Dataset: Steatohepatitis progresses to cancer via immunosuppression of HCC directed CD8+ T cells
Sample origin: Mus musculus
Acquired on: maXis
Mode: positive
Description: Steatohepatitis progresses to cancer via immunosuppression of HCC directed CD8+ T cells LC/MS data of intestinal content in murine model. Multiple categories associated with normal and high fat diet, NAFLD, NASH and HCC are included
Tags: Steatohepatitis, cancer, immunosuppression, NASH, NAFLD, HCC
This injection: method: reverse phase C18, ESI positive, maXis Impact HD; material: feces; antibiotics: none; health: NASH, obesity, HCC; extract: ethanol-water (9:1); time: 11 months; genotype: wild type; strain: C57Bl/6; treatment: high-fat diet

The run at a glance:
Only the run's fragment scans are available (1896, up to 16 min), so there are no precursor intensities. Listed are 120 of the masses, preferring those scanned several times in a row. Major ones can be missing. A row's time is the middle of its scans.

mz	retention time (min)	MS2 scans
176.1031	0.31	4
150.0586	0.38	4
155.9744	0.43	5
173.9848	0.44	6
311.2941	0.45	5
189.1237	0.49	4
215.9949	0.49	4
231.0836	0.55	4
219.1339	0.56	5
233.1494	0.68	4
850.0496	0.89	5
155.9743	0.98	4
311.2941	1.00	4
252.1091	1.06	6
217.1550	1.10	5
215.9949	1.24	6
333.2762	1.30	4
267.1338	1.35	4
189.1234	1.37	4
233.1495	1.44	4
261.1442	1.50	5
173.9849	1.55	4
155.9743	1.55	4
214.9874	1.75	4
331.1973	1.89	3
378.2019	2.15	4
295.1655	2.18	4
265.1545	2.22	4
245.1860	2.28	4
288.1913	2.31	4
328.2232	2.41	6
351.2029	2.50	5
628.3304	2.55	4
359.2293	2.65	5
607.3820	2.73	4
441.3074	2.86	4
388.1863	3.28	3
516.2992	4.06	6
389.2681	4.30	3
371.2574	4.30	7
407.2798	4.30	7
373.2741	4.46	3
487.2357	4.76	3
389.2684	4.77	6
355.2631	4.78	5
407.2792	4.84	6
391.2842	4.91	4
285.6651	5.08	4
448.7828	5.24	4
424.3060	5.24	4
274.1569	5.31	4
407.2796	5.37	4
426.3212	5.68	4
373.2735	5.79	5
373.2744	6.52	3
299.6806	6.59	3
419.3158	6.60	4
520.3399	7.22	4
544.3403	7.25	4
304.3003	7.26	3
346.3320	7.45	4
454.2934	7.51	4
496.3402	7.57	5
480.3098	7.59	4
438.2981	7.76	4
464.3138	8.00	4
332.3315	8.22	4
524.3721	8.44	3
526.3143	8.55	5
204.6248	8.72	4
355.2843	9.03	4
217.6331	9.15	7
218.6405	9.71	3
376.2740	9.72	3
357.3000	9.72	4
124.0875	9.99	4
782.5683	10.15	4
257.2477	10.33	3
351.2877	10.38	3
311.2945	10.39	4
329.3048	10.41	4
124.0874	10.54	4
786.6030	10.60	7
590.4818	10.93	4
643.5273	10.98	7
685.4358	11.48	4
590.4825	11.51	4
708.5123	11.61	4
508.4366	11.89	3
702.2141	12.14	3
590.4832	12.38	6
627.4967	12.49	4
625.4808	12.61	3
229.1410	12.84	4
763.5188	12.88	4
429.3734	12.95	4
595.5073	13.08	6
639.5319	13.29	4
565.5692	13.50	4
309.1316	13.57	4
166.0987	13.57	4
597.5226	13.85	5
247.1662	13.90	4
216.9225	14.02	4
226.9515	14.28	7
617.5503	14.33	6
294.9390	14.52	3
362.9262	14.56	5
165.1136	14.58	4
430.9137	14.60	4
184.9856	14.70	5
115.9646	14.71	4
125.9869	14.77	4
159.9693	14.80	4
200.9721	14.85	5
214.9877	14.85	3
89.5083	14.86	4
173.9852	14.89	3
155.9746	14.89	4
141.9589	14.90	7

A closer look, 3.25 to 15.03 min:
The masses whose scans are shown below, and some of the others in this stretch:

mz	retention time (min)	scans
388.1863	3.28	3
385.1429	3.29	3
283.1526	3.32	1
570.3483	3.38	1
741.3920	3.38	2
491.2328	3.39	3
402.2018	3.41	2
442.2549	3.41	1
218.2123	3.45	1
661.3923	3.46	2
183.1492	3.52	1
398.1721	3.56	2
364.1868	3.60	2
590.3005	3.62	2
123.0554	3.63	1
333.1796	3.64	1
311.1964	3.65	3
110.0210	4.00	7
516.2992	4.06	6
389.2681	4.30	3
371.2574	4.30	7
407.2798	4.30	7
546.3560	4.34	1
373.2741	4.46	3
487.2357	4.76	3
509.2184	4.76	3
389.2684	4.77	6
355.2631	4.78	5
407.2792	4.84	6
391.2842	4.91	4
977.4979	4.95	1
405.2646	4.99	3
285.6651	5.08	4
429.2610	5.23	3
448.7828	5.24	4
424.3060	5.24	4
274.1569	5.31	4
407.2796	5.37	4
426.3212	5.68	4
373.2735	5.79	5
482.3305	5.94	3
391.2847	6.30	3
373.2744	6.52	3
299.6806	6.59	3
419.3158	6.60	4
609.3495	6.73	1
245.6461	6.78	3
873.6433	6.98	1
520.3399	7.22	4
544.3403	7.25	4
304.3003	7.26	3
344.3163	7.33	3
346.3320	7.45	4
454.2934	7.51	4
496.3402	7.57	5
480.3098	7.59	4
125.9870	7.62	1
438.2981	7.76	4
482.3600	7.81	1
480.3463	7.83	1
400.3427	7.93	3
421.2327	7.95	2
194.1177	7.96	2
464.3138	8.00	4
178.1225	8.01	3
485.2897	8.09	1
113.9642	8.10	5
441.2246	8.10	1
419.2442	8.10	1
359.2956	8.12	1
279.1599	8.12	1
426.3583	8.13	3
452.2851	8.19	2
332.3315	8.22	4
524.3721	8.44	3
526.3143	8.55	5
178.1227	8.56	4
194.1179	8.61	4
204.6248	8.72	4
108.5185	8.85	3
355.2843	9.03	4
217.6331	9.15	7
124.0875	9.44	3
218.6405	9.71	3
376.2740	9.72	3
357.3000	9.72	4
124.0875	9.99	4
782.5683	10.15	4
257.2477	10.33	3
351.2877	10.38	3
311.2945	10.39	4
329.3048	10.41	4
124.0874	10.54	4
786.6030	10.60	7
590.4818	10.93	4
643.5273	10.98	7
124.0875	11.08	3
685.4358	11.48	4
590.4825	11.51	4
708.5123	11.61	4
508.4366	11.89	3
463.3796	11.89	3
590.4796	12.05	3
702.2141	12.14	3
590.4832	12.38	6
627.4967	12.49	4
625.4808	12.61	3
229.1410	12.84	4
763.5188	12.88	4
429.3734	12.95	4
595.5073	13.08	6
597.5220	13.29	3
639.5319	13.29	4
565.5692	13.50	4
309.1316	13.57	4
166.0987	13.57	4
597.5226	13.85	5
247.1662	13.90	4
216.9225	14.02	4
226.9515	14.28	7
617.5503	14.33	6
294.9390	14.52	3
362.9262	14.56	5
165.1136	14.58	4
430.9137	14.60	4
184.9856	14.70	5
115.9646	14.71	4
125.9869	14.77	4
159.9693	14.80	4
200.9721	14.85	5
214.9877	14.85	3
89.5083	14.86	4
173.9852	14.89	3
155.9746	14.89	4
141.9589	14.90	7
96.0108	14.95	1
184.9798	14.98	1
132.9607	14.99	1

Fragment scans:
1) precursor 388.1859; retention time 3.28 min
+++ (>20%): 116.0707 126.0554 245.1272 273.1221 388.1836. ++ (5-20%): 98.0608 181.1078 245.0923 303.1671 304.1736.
Ion C20H26N3O5+, likely [M+H]+ of C20H25N3O5; structure open. Confidence 0.92. Likely class: Carboxylic acids and derivatives. A better scan would help confirm this.
Structure candidates for C20H25N3O5 [M+H]+, most likely first: O=CN1CCCC1C(=O)NC(Cc1ccccc1)C(=O)N1CCCC1C(=O)O (in silico) 0.18; none of these 0.82
Assigned peaks: 388.1836 = C20H26N3O5+ precursor; 303.1671 = C17H23N2O3+ loss of C3H3NO2; 273.1221 = C15H17N2O3+; 245.1272 = C14H17N2O2+; 245.0923 = C13H13N2O3+; 181.1078 = C7H17O5+; 126.0554 = C6H8NO2+; 116.0707 = C5H10NO2+; 98.0608 = C5H8NO+

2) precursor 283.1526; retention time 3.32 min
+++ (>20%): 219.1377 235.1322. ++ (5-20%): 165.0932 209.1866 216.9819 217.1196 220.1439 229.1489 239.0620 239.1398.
Ion formula probably C15H23O5+. Much of the strong signal is not assigned to this ion.

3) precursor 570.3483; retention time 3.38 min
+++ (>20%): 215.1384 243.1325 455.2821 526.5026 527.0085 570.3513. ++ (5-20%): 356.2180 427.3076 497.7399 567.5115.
Ion C27H48N5O8+, likely [M+H]+ of C27H47N5O8; structure open. A better scan would help confirm this. Confidence 0.86.
Assigned peaks: 570.3513 = C27H48N5O8+ precursor; 455.2821 = C22H39N4O6+; 356.2180 = C17H30N3O5+; 215.1384 = C10H19N2O3+

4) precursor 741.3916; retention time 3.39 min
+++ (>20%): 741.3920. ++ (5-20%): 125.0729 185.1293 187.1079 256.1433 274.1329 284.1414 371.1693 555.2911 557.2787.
Ion C36H53N8O9+, likely [M+H]+ of C36H52N8O9; structure open. Confidence 0.88. Likely class: Polypeptides. A better scan would help confirm this.
Assigned peaks: 741.3920 = C36H53N8O9+ precursor; 256.1433 = C15H18N3O+; 187.1079 = C8H15N2O3+; 185.1293 = C9H17N2O2+

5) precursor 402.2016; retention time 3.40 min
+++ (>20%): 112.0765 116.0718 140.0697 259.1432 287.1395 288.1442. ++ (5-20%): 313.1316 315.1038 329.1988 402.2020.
Ion C21H28N3O5+, likely [M+H]+ of C21H27N3O5; structure open. A better scan would help confirm this. Confidence 0.77.
Assigned peaks: 402.2020 = C21H28N3O5+ precursor; 313.1316 = C21H17N2O+; 287.1395 = C16H19N2O3+; 259.1432 = C15H19N2O2+; 140.0697 = C7H10NO2+; 116.0718 = C5H10NO2+; 112.0765 = C6H10NO+

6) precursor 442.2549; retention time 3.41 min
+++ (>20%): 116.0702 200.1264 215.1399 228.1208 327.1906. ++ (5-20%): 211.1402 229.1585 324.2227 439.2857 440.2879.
[M+H]+ of C21H35N3O7; a weak lead is COC(=O)CCC(=O)NC(CC(C)C)C(=O)NC(C(=O)N1CCCC1C(=O)O)C(C)C or something close to it. Confidence 0.51. Likely class: Carboxylic acids and derivatives. A better scan would help confirm this.
Structure candidates for C21H35N3O7 [M+H]+, most likely first: COC(=O)CCC(=O)NC(CC(C)C)C(=O)NC(C(=O)N1CCCC1C(=O)O)C(C)C 0.09; CC(C)CC(NC(=O)CCCC(=O)O)C(=O)NC(C(=O)N1CCCC1C(=O)O)C(C)C (in silico) 0.03; none of these 0.88
Assigned peaks: 327.1906 = C16H27N2O5+; 229.1585 = C16H21O+; 215.1399 = C10H19N2O3+; 200.1264 = C10H18NO3+; 116.0702 = C5H10NO2+

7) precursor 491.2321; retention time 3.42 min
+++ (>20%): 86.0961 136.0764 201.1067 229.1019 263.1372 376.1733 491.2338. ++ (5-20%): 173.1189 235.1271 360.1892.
Ion formula probably C24H35N4O5S+. A better scan would help confirm this. Confidence 0.81.
Structure candidates for C24H34N4O5S [M+H]+, most likely first: CSCCC(N)C(=O)N1CCCC1C(=O)NC(Cc1ccccc1)C(=O)N1CCCC1C(=O)O (in silico) 0.08; CSCCC(NC(=O)C1CCCN1)C(=O)NC(Cc1ccccc1)C(=O)N1CCCC1C(=O)O (in silico) 0.03; none of these 0.89
Assigned peaks: 491.2338 = C24H35N4O5S+ precursor; 360.1892 = C19H26N3O4+; 201.1067 = C9H17N2OS+; 173.1189 = C9H17O3+; 136.0764 = C8H10NO+; 86.0961 = C5H12N+

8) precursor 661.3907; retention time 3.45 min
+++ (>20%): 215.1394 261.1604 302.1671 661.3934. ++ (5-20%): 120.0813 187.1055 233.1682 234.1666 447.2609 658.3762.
Ion C33H53N6O8+, likely [M+H]+ of C33H52N6O8; structure open. Confidence 0.82. Likely class: Polypeptides. A better scan would help confirm this.
Structure candidates for C33H52N6O8 [M+H]+, most likely first: CC(C)CC(NC(=O)C(N)Cc1ccccc1)C(=O)NC(C(=O)NC(CO)C(=O)N1CCCC1C(=O)NC(C(=O)O)C(C)C)C(C)C (in silico) 0.07; CCC(C)C(NC(=O)C(N)Cc1ccccc1)C(=O)NC(C(=O)NC(CO)C(=O)N1CCCC1C(=O)NC(C(=O)O)C(C)C)C(C)C (in silico) 0.04; none of these 0.89
Assigned peaks: 661.3934 = C33H53N6O8+ precursor; 261.1604 = C15H21N2O2+; 215.1394 = C10H19N2O3+; 120.0813 = C8H10N+

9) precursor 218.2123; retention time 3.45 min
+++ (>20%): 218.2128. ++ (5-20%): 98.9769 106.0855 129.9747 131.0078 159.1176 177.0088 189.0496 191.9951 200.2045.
Ion formula C12H28NO2+; adduct and structure open. A better scan would help confirm this.

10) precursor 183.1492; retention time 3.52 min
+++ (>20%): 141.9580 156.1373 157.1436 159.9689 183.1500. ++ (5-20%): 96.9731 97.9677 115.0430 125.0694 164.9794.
Ion formula probably C10H19N2O+.

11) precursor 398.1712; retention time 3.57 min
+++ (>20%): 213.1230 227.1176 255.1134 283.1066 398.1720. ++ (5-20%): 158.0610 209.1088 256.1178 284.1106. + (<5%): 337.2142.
Ion C21H24N3O5+, likely [M+H]+ of C21H23N3O5; structure open. Confidence 0.81.
Structure candidates for C21H23N3O5 [M+H]+, most likely first: O=C(Cc1c[nH]c2ccccc12)C(=O)N1CCCC1C(=O)N1CCCC1C(=O)O (in silico) 0.21; none of these 0.79
Assigned peaks: 398.1720 = C21H24N3O5+ precursor; 283.1066 = C16H15N2O3+; 255.1134 = C15H15N2O2+; 227.1176 = C14H15N2O+; 213.1230 = C10H17N2O3+; 209.1088 = C14H13N2+; 158.0610 = C10H8NO+

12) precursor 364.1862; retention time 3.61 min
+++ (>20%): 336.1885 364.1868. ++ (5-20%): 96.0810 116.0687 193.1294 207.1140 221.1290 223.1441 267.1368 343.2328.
Ion formula probably C18H26N3O5+. A better scan would help confirm this. Confidence 0.90.
Assigned peaks: 364.1868 = C18H26N3O5+ precursor; 336.1885 = C17H26N3O4+ loss of CO; 223.1441 = C12H19N2O2+; 221.1290 = C12H17N2O2+; 207.1140 = C11H15N2O2+; 96.0810 = C6H10N+

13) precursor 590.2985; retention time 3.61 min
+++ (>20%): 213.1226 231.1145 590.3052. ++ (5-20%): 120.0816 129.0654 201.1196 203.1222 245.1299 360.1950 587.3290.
Ion C29H44N5O6S+, likely [M+H]+ of C29H43N5O6S; structure open. Confidence 0.90. Likely class: Polypeptides. A better scan would help confirm this.
Structure candidates for C29H43N5O6S [M+H]+, most likely first: CSCCC(NC(=O)C(N)C(C)C)C(=O)NC(Cc1ccccc1)C(=O)N1CCCC1C(=O)N1CCCC1C(=O)O (in silico) 0.16; none of these 0.84
Assigned peaks: 590.3052 = C29H44N5O6S+ precursor; 213.1226 = C10H17N2O3+; 203.1222 = C9H19N2OS+; 129.0654 = C5H9N2O2+; 120.0816 = C8H10N+

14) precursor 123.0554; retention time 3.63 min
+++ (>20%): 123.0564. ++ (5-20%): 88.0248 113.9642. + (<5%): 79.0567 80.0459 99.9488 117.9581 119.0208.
Ion formula probably C6H7N2O+. A better scan would help confirm this.

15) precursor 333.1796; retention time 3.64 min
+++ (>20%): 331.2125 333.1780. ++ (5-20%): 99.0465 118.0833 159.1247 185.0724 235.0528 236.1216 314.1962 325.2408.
Ion formula probably C16H26N2NaO4+. A better scan would help confirm this.

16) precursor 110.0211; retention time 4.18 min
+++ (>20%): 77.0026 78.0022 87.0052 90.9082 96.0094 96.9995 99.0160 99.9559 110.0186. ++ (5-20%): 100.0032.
No confident formula. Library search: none.

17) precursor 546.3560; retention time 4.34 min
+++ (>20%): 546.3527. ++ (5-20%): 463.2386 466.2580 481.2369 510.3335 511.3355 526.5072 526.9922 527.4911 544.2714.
Ion formula probably C30H48N3O6+. A better scan would help confirm this.

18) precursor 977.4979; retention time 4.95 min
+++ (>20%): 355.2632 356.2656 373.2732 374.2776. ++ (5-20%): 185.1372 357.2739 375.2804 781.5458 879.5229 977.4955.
Ion formula probably C48H81O16S2+. Confidence 0.80.
Assigned peaks: 977.4955 = C48H81O16S2+ precursor; 879.5229 = C48H79O12S+ loss of H2O4S; 185.1372 = C11H21S+

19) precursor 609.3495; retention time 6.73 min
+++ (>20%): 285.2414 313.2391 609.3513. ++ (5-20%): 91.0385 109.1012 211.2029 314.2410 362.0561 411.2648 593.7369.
Mass differences fit C12H20O10 to 285.2414. By mass alone: 91.0385 C3H7O3+. No confident formula. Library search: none.

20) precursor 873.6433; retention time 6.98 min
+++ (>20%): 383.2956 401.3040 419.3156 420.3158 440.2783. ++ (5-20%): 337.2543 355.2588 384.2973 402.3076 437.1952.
Ion formula probably C52H89O10+. Confidence 0.65.
Assigned peaks: 437.1952 = C26H29O6+; 419.3156 = C26H43O4+; 401.3040 = C26H41O3+; 383.2956 = C26H39O2+; 337.2543 = C24H33O+

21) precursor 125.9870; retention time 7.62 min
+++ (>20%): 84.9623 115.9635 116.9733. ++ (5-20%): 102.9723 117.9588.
Reads as inorganic or metal-containing ion. Confidence 0.80.

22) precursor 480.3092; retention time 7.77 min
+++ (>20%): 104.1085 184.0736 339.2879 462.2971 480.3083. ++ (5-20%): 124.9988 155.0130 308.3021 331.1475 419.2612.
Ion formula probably C23H47NO7P+. Confidence 0.79. Likely class: Glycerophospholipids.
Assigned peaks: 480.3083 = C23H47NO7P+ precursor; 462.2971 = C23H45NO6P+ loss of H2O; 339.2879 = C21H39O3+; 124.9988 = C2H6O4P+; 104.1085 = C5H14NO+

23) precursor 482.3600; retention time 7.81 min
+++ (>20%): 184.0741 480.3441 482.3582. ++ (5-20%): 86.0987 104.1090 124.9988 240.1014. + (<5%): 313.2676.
Ion formula C24H53NO6P+; adduct and structure open.

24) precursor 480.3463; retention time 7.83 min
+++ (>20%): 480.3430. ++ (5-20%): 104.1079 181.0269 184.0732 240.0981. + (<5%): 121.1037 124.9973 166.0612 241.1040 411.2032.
Ion C24H51NO6P+, likely [M+H]+ of C24H50NO6P; structure open. Confidence 0.83.
Assigned peaks: 480.3430 = C24H51NO6P+ precursor; 240.0981 = C8H19NO5P+; 184.0732 = C5H15NO4P+; 166.0612 = C5H13NO3P+; 104.1079 = C5H14NO+

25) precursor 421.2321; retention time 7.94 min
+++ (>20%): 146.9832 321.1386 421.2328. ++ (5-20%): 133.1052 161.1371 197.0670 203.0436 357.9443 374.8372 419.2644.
Tentatively Tri(butoxyethyl)phosphate, CCCCOCCOP(=O)(OCCOCCCC)OCCOCCCC (C18H39O7P, [M+Na]+).

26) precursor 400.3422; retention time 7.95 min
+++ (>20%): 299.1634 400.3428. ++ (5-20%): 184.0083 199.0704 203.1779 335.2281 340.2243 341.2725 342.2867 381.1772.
Ion formula C23H46NO4+; adduct and structure open. A better scan would help confirm this.

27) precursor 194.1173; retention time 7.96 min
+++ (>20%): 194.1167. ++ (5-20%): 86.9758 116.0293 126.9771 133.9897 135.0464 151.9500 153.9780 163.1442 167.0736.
Ion formula probably C11H16NO2+. A better scan would help confirm this.

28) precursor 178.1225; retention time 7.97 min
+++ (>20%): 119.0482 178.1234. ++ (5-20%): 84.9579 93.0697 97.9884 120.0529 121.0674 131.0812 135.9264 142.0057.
Ion formula probably C11H16NO+.

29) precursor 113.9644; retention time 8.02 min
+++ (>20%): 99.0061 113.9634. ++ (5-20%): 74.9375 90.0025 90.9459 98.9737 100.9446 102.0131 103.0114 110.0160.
Reads as iron adduct ion (FeC2H4NO+). A better scan would help confirm this. Confidence 0.90.

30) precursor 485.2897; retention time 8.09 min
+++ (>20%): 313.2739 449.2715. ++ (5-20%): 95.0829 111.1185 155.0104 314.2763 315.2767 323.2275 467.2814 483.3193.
Probably LPG 16:0, C22H45O9P, as [M+H]+. Confidence 0.75.
Assigned peaks: 467.2814 = C22H44O8P+ loss of H2O; 313.2739 = C19H37O3+; 155.0104 = C3H8O5P+; 111.1185 = C8H15+

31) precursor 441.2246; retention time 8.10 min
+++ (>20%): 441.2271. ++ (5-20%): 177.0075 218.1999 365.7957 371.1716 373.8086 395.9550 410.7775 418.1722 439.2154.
Ion formula probably C24H34NaO6+. A better scan would help confirm this.

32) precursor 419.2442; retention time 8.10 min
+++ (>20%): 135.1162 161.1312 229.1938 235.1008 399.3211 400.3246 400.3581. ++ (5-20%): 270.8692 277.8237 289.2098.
Ion formula probably C24H35O6+. A better scan would help confirm this. Much of the strong signal is not assigned to this ion.

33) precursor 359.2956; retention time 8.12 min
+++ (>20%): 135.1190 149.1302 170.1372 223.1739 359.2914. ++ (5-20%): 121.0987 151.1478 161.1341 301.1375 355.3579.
Ion formula probably C24H39O2+. Much of the strong signal is not assigned to this ion.

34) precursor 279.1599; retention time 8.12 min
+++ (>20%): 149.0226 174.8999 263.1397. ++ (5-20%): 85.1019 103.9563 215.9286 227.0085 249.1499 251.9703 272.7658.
Ion C16H23O4+, likely [M+H]+ of C16H22O4; structure open. Much of the strong signal is not assigned to this ion.

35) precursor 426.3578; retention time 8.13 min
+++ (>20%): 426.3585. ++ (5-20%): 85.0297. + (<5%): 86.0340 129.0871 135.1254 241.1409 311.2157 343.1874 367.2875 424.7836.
Ion formula probably C25H48NO4+. Confidence 0.84. Likely class: Fatty Acyls.
Assigned peaks: 426.3585 = C25H48NO4+ precursor; 367.2875 = C22H39O4+ loss of C3H9N; 241.1409 = C13H21O4+; 85.0297 = C4H5O2+

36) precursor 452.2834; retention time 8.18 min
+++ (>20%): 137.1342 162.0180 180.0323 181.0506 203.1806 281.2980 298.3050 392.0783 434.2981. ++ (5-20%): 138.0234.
Ion formula probably C25H42NO4S+. A better scan would help confirm this.

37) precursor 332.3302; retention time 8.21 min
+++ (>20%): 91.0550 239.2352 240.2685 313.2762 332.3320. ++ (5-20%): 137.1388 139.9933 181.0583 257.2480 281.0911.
Ion formula probably C23H42N+.

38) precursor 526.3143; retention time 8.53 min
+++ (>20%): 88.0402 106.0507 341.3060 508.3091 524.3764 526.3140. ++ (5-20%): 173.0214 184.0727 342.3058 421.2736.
Probably LPS 18:0, C24H48NO9P, as [M+H]+. Confidence 0.75.
Assigned peaks: 526.3140 = C24H49NO9P+ precursor; 421.2736 = C21H42O6P+; 341.3060 = C21H41O3+; 184.0727 = C5H15NO4P+; 106.0507 = C3H8NO3+; 88.0402 = C3H6NO2+

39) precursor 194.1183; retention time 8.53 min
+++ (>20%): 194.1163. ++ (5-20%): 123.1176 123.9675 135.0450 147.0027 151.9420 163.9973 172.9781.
Ion formula probably C11H16NO2+.

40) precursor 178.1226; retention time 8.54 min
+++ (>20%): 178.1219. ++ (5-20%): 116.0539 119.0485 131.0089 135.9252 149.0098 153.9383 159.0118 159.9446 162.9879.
Ion formula C11H16NO+; adduct and structure open. A better scan would help confirm this.

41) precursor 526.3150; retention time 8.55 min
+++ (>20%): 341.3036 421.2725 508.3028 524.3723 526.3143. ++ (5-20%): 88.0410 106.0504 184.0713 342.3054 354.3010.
Probably LPS 18:0, C24H48NO9P, as [M+H]+. Confidence 0.75.
Assigned peaks: 526.3143 = C24H49NO9P+ precursor; 508.3028 = C24H47NO8P+ loss of H2O; 421.2725 = C21H42O6P+; 354.3010 = C21H40NO3+; 341.3036 = C21H41O3+; 184.0713 = C5H15NO4P+; 106.0504 = C3H8NO3+

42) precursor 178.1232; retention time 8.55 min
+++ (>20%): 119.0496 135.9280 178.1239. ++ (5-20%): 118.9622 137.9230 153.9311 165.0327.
Ion formula C11H16NO+; adduct and structure open. A better scan would help confirm this.

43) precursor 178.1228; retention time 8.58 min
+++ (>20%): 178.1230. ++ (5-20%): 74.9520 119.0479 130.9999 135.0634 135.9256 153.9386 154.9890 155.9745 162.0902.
Ion formula probably C11H16NO+. A better scan would help confirm this.

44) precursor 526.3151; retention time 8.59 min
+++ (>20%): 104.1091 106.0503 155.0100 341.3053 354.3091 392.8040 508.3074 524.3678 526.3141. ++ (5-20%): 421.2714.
Tentatively the lipid LPS 18:0 (C24H48NO9P, [M+H]+).

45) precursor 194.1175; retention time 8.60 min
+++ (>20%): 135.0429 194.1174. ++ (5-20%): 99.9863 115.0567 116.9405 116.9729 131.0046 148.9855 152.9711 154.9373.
Ion formula probably C11H16NO2+.

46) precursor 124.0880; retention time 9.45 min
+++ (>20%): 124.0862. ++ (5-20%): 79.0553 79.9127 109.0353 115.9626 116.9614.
Ion formula probably C6H10N3+. A better scan would help confirm this.

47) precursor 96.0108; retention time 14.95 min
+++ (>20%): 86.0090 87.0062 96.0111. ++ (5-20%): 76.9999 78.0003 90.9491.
Mass differences fit H2O to 78.0003. No confident formula. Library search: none.

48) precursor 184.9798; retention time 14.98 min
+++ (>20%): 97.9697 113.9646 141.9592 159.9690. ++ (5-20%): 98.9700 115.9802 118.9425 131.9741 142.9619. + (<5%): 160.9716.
Reads as inorganic or metal-containing ion. Confidence 0.80.

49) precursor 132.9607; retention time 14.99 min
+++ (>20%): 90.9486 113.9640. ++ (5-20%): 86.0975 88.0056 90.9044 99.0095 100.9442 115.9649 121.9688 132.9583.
Reads as inorganic or metal-containing ion. Confidence 0.80.

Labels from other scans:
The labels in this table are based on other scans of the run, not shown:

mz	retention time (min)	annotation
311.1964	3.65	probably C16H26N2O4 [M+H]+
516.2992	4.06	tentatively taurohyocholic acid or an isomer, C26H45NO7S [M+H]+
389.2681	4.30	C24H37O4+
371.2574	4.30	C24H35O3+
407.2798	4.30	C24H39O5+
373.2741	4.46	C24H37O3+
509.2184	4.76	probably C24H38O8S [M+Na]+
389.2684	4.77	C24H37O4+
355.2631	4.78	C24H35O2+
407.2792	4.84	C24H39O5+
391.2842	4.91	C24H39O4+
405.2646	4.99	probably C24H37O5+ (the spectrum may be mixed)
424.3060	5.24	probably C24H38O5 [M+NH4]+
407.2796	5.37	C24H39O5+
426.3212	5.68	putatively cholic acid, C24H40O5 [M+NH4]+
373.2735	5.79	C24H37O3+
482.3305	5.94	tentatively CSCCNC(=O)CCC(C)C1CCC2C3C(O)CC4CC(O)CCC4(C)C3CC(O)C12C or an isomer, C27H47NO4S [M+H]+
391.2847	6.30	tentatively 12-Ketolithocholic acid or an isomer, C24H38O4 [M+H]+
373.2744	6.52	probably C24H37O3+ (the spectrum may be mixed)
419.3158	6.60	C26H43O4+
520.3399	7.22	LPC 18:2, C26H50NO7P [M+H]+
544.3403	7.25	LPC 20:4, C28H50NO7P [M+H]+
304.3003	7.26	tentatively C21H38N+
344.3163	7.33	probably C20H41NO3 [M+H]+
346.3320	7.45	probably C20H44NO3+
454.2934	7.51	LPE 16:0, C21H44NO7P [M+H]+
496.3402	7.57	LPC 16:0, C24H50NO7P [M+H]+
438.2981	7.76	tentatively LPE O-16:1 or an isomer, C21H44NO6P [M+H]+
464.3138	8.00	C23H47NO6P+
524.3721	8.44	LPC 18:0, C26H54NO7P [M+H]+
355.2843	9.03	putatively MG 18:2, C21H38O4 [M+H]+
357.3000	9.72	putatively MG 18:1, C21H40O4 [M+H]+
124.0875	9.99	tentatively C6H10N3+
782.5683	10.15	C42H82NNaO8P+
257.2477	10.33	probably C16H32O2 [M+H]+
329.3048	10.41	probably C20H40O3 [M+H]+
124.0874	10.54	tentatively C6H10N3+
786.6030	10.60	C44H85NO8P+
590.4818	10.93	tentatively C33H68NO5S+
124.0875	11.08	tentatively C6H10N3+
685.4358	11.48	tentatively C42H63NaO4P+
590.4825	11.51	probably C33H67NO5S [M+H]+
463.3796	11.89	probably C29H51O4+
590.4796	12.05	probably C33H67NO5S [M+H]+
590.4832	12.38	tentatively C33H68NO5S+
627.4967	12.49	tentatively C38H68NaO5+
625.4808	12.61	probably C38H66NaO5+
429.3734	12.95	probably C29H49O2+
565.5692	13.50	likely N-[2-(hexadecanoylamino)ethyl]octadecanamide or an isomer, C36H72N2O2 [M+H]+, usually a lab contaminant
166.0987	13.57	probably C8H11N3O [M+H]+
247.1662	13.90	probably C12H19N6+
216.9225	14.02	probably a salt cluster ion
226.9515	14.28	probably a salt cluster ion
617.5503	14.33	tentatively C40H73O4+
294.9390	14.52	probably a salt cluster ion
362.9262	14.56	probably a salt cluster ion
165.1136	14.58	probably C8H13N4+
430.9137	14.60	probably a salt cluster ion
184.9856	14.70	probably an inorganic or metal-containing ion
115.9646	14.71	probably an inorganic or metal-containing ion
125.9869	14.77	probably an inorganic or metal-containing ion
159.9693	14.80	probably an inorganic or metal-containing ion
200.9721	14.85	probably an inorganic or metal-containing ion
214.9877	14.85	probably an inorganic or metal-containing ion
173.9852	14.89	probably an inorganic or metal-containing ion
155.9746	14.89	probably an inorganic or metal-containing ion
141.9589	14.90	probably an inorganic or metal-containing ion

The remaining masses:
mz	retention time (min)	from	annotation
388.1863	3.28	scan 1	probably C20H25N3O5 [M+H]+
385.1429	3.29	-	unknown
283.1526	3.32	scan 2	tentatively C15H23O5+ (the spectrum may be mixed)
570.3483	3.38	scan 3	probably C27H47N5O8 [M+H]+
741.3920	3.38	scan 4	probably C36H52N8O9 [M+H]+
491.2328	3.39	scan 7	tentatively C24H35N4O5S+
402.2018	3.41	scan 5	probably C21H27N3O5 [M+H]+
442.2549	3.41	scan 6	tentatively COC(=O)CCC(=O)NC(CC(C)C)C(=O)NC(C(=O)N1CCCC1C(=O)O)C(C)C or an isomer, C21H35N3O7 [M+H]+
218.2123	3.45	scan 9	probably C12H28NO2+
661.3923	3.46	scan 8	probably C33H52N6O8 [M+H]+
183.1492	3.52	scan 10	tentatively C10H19N2O+
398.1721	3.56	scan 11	probably C21H23N3O5 [M+H]+
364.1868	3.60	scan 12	tentatively C18H26N3O5+
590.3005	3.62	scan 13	probably C29H43N5O6S [M+H]+
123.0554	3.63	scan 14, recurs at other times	tentatively C6H7N2O+ (perhaps background, or a peak's tail)
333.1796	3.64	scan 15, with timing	probably [M+Na]+ of the molecule that gives 311.1964 (C16H26N2O4)
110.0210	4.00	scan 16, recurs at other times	unknown (perhaps background, or a peak's tail)
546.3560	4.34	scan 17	tentatively C30H48N3O6+
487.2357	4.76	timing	probably [M+H]+ of the molecule that gives 509.2184 (C24H38O8S)
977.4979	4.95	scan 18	tentatively C48H81O16S2+
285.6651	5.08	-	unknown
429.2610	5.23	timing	probably [M+Na]+ of the molecule that gives 424.3060 (C24H38O5)
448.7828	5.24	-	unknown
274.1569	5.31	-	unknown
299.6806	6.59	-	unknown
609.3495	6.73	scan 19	unknown
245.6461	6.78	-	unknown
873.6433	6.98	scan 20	tentatively C52H89O10+
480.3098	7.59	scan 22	tentatively C23H47NO7P+
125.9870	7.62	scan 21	probably an inorganic or metal-containing ion
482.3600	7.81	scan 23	probably C24H53NO6P+
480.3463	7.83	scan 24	probably C24H50NO6P [M+H]+
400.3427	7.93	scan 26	probably C23H46NO4+
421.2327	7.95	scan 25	tentatively Tri(butoxyethyl)phosphate, C18H39O7P [M+Na]+, usually a lab contaminant
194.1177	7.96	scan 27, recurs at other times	tentatively C11H16NO2+ (perhaps background, or a peak's tail)
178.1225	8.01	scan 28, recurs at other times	tentatively C11H16NO+ (perhaps background, or a peak's tail)
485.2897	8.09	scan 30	likely LPG 16:0, C22H45O9P [M+H]+
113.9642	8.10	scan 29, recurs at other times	probably an iron adduct ion (perhaps background, or a peak's tail)
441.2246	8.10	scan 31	tentatively C24H34NaO6+
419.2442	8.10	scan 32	tentatively C24H35O6+ (the spectrum may be mixed)
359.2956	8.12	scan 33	tentatively C24H39O2+ (the spectrum may be mixed)
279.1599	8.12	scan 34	probably C16H22O4 [M+H]+ (the spectrum may be mixed)
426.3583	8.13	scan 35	tentatively C25H48NO4+
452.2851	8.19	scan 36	tentatively C25H42NO4S+
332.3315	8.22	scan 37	tentatively C23H42N+
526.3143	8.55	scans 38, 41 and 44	likely LPS 18:0, C24H48NO9P [M+H]+
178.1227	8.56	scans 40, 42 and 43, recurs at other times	probably C11H16NO+ (perhaps background, or a peak's tail)
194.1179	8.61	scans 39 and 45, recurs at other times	tentatively C11H16NO2+ (perhaps background, or a peak's tail)
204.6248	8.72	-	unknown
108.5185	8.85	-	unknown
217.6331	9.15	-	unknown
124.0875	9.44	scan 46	tentatively C6H10N3+
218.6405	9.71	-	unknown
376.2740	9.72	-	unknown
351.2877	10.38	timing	probably [M+Na]+ of the molecule that gives 329.3048 (C20H40O3)
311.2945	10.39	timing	probably [M+H-H2O]+ of the molecule that gives 329.3048 (C20H40O3)
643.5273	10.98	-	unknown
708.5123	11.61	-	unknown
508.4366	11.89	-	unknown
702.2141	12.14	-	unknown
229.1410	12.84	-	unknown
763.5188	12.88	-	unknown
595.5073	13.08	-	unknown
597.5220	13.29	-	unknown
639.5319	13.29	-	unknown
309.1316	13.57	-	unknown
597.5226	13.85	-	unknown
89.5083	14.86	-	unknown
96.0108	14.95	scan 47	unknown
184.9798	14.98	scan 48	probably an inorganic or metal-containing ion
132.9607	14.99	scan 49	probably an inorganic or metal-containing ion

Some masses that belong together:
- At 3.65 min, 2 masses probably come from one molecule, C16H26N2O4: 311.1964 [M+H]+ and 333.1796 [M+Na]+.
- At 4.76 min, 2 masses probably come from one molecule, C24H38O8S: 509.2184 [M+Na]+ and 487.2357 [M+H]+.
- At 5.24 min, 2 masses probably come from one molecule, C24H38O5: 424.3060 [M+NH4]+ and 429.2610 [M+Na]+.
- At 10.41 min, 3 masses probably come from one molecule, C20H40O3: 329.3048 [M+H]+, 351.2877 [M+Na]+ and 311.2945 [M+H-H2O]+.